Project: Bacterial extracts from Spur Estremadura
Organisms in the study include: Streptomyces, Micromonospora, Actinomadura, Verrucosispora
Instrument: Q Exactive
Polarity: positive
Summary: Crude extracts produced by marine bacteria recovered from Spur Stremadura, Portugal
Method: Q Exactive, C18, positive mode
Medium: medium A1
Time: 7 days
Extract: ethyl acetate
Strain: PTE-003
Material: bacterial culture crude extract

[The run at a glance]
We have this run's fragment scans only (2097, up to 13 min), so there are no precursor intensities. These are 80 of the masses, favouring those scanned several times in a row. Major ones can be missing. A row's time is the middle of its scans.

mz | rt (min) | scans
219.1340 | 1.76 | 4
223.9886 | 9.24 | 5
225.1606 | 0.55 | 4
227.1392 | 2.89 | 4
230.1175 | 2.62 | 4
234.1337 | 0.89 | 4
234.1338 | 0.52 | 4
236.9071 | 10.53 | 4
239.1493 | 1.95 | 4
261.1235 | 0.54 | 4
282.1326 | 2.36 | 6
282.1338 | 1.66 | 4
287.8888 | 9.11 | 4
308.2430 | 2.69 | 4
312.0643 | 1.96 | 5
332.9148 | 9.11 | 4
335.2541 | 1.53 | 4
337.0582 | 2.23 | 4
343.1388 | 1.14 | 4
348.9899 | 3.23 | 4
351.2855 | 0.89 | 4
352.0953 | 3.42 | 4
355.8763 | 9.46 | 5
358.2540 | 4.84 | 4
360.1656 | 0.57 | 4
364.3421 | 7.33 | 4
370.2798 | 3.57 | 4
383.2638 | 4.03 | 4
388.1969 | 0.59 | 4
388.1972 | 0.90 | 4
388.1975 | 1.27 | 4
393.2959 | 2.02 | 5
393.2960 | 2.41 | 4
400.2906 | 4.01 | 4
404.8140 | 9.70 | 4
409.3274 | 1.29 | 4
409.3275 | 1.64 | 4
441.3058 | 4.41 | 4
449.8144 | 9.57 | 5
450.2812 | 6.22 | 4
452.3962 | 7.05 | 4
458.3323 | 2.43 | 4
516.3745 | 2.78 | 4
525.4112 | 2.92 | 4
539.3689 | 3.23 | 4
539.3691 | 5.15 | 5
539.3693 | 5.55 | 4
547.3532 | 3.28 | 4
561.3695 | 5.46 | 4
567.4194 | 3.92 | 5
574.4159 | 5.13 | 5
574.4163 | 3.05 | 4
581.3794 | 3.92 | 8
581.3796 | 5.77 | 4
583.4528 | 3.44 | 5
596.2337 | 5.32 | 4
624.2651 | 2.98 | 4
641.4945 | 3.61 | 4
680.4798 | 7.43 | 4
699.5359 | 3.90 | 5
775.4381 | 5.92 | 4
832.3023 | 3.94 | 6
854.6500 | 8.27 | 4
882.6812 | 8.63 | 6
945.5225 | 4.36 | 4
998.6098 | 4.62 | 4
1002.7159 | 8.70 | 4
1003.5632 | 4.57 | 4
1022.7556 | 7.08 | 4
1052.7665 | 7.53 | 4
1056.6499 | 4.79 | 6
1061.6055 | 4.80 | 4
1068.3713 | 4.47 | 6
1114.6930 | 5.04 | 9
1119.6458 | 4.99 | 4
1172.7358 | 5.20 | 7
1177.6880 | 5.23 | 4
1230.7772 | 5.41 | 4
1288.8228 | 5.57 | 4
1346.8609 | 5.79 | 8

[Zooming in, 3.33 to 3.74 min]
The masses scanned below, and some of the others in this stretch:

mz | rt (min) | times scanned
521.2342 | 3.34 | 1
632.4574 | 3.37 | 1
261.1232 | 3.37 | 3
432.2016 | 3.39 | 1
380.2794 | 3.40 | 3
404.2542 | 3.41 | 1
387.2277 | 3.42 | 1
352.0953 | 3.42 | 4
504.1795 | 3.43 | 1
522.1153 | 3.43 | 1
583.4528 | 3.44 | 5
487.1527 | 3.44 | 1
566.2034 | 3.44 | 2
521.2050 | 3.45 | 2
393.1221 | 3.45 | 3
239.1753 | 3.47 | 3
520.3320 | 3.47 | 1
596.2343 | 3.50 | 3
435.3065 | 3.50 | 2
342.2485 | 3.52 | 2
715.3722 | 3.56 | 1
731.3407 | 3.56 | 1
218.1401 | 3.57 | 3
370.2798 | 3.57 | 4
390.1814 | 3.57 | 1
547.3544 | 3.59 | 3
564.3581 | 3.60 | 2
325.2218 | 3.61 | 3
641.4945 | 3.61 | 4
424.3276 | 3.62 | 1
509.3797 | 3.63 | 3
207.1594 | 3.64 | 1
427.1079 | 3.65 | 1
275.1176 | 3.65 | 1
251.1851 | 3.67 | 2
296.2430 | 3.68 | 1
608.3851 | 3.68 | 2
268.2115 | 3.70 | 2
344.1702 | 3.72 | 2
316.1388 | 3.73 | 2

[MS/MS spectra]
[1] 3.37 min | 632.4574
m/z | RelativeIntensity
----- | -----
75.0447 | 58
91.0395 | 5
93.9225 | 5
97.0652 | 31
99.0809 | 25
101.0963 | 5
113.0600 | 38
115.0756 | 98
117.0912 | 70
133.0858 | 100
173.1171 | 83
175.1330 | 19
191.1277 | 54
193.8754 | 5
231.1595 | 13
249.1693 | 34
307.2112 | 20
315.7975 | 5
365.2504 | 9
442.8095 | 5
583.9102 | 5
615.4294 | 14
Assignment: Tentatively CC(O)COC(C)COC(C)COC(COCC(C)OCC(C)OC(C)CO)COCC(C)OCC(C)OC(C)CO or a related isomer (C30H62O12, [M+NH4]+).
Assigned peaks: 615.4294 C30H63O12+ loss of NH3 | 307.2112 C15H31O6+ | 249.1693 C12H25O5+ | 231.1595 C12H23O4+ | 191.1277 C9H19O4+ | 175.1330 C9H19O3+ | 173.1171 C9H17O3+ | 133.0858 C6H13O3+ | 117.0912 C6H13O2+ | 115.0756 C6H11O2+ | 113.0600 C6H9O2+ | 101.0963 C6H13O+ | 99.0809 C6H11O+ | 97.0652 C6H9O+ | 91.0395 C3H7O3+ | 75.0447 C3H7O2+

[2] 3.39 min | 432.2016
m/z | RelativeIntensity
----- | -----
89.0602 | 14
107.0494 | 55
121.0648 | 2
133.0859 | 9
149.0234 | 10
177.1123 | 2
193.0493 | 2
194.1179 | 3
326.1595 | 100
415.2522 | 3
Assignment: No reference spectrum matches. Ranked ion formulas (unconfirmed): C23H30NO7+ 0.69. If C23H30NO7+: peaks explained: 326.1595 C16H24NO6+, 149.0234 C8H5O3+, 133.0859 C6H13O3+, 107.0494 C7H7O+, 89.0602 C4H9O2+.

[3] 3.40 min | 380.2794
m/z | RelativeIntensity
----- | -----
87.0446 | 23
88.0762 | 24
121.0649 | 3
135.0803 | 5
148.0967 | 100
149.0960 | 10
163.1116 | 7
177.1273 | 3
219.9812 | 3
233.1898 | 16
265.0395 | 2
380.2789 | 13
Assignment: The ion is C22H38NO4+.
Assigned peaks: 380.2789 precursor | 233.1898 C16H25O+ | 163.1116 C11H15O+ | 149.0960 C10H13O+ | 148.0967 C6H14NO3+ | 135.0803 C9H11O+ | 88.0762 C4H10NO+ | 87.0446 C4H7O2+

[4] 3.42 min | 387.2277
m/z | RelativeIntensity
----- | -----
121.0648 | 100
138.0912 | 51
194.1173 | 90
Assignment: The ion is C22H31N2O4+.
Assigned peaks: 194.1173 C11H16NO2+ | 138.0912 C8H12NO+ | 121.0648 C8H9O+

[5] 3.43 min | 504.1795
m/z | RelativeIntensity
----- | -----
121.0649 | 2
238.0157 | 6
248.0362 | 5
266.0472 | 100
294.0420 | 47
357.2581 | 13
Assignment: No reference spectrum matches. Ranked ion formulas (unconfirmed): C24H30N3O7S+ 0.53. Top candidate: [M+H]+ of C24H29N3O7S. If C24H30N3O7S+: assigned product ions: 266.0472 C12H12NO4S+, 238.0157 C10H8NO4S+.

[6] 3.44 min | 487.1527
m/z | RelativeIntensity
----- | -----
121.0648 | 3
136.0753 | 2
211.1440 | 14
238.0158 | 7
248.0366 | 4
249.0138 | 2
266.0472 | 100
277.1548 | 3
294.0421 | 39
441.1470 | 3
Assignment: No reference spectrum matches. Ranked ion formulas (unconfirmed): C24H27N2O7S+ 0.28.

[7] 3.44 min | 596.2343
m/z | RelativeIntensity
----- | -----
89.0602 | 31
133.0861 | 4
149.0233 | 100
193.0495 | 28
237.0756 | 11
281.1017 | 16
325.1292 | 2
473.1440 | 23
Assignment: Ion C28H38NO13+, likely [M+NH4]+ of C28H34O13; structure open.
Ranked candidates for C28H34O13 [M+NH4]+: O=C(OCCOCCO)c1ccccc1C(=O)OCCOCCOC(=O)c1ccccc1C(=O)OCCOCCO: 0.16 | something else: 0.84
Assigned peaks: 281.1017 C14H17O6+ | 237.0756 C12H13O5+ | 193.0495 C10H9O4+ | 149.0233 C8H5O3+ | 89.0602 C4H9O2+

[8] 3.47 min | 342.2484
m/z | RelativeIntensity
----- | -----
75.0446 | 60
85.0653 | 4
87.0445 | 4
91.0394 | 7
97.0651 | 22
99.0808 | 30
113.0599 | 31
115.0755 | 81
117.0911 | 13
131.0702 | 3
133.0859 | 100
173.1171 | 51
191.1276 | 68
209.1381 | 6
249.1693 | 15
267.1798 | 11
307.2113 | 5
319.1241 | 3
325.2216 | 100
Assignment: Ion C15H36NO7+, likely [M+NH4]+ of C15H32O7; structure open.
Ranked candidates for C15H32O7 [M+NH4]+: CC(O)COCC(COCC(C)OCC(C)O)OCC(C)O: 0.12 | something else: 0.88
Assigned peaks: 325.2216 C15H33O7+ loss of NH3 | 307.2113 C15H31O6+ loss of H2O + NH3 | 267.1798 C12H27O6+ loss of C3H9NO | 249.1693 C12H25O5+ | 209.1381 C9H21O5+ | 173.1171 C9H17O3+ | 133.0859 C6H13O3+ | 117.0911 C6H13O2+ | 115.0755 C6H11O2+ | 113.0599 C6H9O2+ | 99.0808 C6H11O+ | 97.0651 C6H9O+ | 91.0394 C3H7O3+ | 85.0653 C5H9O+ | 75.0446 C3H7O2+

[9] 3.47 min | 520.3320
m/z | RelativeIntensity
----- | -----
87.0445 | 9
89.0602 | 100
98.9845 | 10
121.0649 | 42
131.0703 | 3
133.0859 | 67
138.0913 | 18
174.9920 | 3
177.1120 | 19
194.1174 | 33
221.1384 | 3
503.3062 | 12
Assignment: The ion is C22H50NO12+. Class: Organooxygen compounds.
Assigned peaks: 503.3062 C22H47O12+ loss of NH3 | 194.1174 C11H16NO2+ | 177.1120 C8H17O4+ | 133.0859 C6H13O3+ | 121.0649 C8H9O+ | 89.0602 C4H9O2+ | 87.0445 C4H7O2+

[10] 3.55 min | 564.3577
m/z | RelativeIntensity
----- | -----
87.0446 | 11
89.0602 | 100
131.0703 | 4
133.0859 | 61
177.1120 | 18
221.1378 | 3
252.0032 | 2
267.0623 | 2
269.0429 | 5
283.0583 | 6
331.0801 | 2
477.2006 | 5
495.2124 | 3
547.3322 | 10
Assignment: Formula C24H50O13, ion [M+NH4]+. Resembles dodecaethylene glycol (OCCOCCOCCOCCOCCOCCOCCOCCOCCOCCOCCOCCO) but not peak for peak; possibly an isomer. Belongs to Organic oxygen compounds / Organooxygen compounds.
Assigned peaks: 547.3322 C24H51O13+ loss of NH3 | 221.1378 C10H21O5+ | 177.1120 C8H17O4+ | 133.0859 C6H13O3+ | 131.0703 C6H11O3+ | 89.0602 C4H9O2+ | 87.0446 C4H7O2+

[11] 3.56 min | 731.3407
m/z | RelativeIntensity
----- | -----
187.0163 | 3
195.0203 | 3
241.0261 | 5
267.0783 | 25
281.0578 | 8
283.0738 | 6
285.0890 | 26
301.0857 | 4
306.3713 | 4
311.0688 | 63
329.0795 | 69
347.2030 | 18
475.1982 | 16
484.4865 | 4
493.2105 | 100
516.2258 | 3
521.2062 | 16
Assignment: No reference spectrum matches. Ranked ion formulas (unconfirmed): C40H52NaO11+ 0.25.

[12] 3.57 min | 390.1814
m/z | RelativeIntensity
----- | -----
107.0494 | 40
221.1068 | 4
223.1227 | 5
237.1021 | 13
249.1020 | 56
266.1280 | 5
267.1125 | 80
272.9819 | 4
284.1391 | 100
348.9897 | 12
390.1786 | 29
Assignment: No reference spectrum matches. Ranked ion formulas (unconfirmed): C23H24N3O3+ 0.65. Top candidate: [M+H]+ of C23H23N3O3. If C23H24N3O3+: fragments: 284.1391 C16H18N3O2+, 267.1125 C16H15N2O2+, 266.1280 C16H16N3O+, 249.1020 C16H13N2O+, 237.1021 C15H13N2O+, 223.1227 C15H15N2+, 107.0494 C7H7O+.

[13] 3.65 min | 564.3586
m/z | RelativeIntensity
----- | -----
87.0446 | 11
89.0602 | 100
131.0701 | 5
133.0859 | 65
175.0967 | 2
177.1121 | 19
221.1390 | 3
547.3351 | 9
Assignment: [M+NH4]+ of dodecaethylene glycol (C24H50O13); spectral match. OCCOCCOCCOCCOCCOCCOCCOCCOCCOCCOCCOCCO. Class: Organic oxygen compounds / Organooxygen compounds.
Assigned peaks: 547.3351 C24H51O13+ loss of NH3 | 221.1390 C10H21O5+ (piece *CCOCCOCCOCCOCCO) | 177.1121 C8H17O4+ (piece *CCOCCOCCOCCO) | 175.0967 C8H15O4+ | 133.0859 C6H13O3+ (piece *CCOCCOCCO) | 131.0701 C6H11O3+ | 89.0602 C4H9O2+ (piece *CCOCCO) | 87.0446 C4H7O2+

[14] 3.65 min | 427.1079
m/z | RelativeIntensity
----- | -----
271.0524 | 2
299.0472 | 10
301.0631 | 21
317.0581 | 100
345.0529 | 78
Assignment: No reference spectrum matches. Ranked ion formulas (unconfirmed): C20H19N4O5S+ 0.09.

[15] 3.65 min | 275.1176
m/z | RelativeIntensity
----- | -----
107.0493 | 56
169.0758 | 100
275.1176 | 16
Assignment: The ion is C18H15N2O+.
Assigned peaks: 275.1176 precursor | 169.0758 C11H9N2+ | 107.0493 C7H7O+

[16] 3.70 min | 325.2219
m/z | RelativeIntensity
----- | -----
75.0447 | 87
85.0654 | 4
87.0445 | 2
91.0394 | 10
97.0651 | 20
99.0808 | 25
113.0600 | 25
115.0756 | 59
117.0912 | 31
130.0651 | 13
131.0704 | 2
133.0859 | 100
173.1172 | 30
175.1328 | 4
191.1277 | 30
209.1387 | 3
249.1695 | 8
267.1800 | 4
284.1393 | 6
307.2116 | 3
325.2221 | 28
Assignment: Ion C15H33O7+, likely [M+H]+ of C15H32O7; structure open.
Ranked candidates for C15H32O7 [M+H]+: CC(O)COCC(COCC(C)OCC(C)O)OCC(C)O: 0.12 | CC(O)COC(C)COCC(O)COC(C)COC(C)CO: 0.05 | something else: 0.83
Assigned peaks: 325.2221 precursor | 267.1800 C12H27O6+ loss of C3H6O | 249.1695 C12H25O5+ loss of C3H8O2 | 191.1277 C9H19O4+ | 173.1172 C9H17O3+ | 133.0859 C6H13O3+ | 117.0912 C6H13O2+ | 115.0756 C6H11O2+ | 113.0600 C6H9O2+ | 99.0808 C6H11O+ | 97.0651 C6H9O+ | 91.0394 C3H7O3+ | 75.0447 C3H7O2+

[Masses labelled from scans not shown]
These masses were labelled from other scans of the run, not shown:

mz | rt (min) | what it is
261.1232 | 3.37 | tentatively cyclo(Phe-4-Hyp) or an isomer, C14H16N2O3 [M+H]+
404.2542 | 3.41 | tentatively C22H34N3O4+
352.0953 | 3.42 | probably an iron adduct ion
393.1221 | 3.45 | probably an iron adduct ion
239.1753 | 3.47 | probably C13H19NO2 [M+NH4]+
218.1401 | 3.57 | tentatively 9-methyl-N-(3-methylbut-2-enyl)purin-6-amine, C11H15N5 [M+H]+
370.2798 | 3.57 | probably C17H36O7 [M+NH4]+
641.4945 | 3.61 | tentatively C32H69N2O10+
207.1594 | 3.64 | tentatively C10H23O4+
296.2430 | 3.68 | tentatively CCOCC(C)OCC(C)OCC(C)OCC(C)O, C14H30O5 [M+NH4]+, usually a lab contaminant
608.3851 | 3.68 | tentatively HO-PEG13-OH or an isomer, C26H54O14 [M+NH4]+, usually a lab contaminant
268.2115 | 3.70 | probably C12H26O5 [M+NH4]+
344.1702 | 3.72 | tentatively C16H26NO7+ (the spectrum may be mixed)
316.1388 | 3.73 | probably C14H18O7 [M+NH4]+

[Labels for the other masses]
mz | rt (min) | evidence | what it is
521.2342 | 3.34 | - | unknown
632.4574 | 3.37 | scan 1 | tentatively CC(O)COC(C)COC(C)COC(COCC(C)OCC(C)OC(C)CO)COCC(C)OCC(C)OC(C)CO or an isomer, C30H62O12 [M+NH4]+, usually a lab contaminant
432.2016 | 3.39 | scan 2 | unknown
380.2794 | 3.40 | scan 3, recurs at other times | C22H38NO4+ (perhaps background, or a peak's tail)
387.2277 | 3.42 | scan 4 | C22H31N2O4+
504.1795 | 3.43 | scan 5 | unknown
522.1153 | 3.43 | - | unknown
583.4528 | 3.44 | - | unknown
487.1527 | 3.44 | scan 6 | unknown
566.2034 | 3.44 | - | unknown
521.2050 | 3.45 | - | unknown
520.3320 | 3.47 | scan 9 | C22H50NO12+
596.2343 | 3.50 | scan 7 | probably C28H34O13 [M+NH4]+
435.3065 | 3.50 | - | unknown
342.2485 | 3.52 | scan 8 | probably C15H32O7 [M+NH4]+
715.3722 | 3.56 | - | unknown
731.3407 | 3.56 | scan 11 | unknown
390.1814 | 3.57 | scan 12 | unknown
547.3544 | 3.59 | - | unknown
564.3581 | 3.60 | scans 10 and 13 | putatively dodecaethylene glycol, C24H50O13 [M+NH4]+, usually a lab contaminant
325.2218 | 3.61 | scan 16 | probably C15H32O7 [M+H]+
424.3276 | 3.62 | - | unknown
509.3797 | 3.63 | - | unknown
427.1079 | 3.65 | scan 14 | unknown
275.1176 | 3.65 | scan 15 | C18H15N2O+
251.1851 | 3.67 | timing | probably [M+H]+ of the molecule that gives 268.2115 (C12H26O5)

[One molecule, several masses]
- At 3.70 min, 2 masses probably come from one molecule, C12H26O5: 268.2115 [M+NH4]+ and 251.1851 [M+H]+.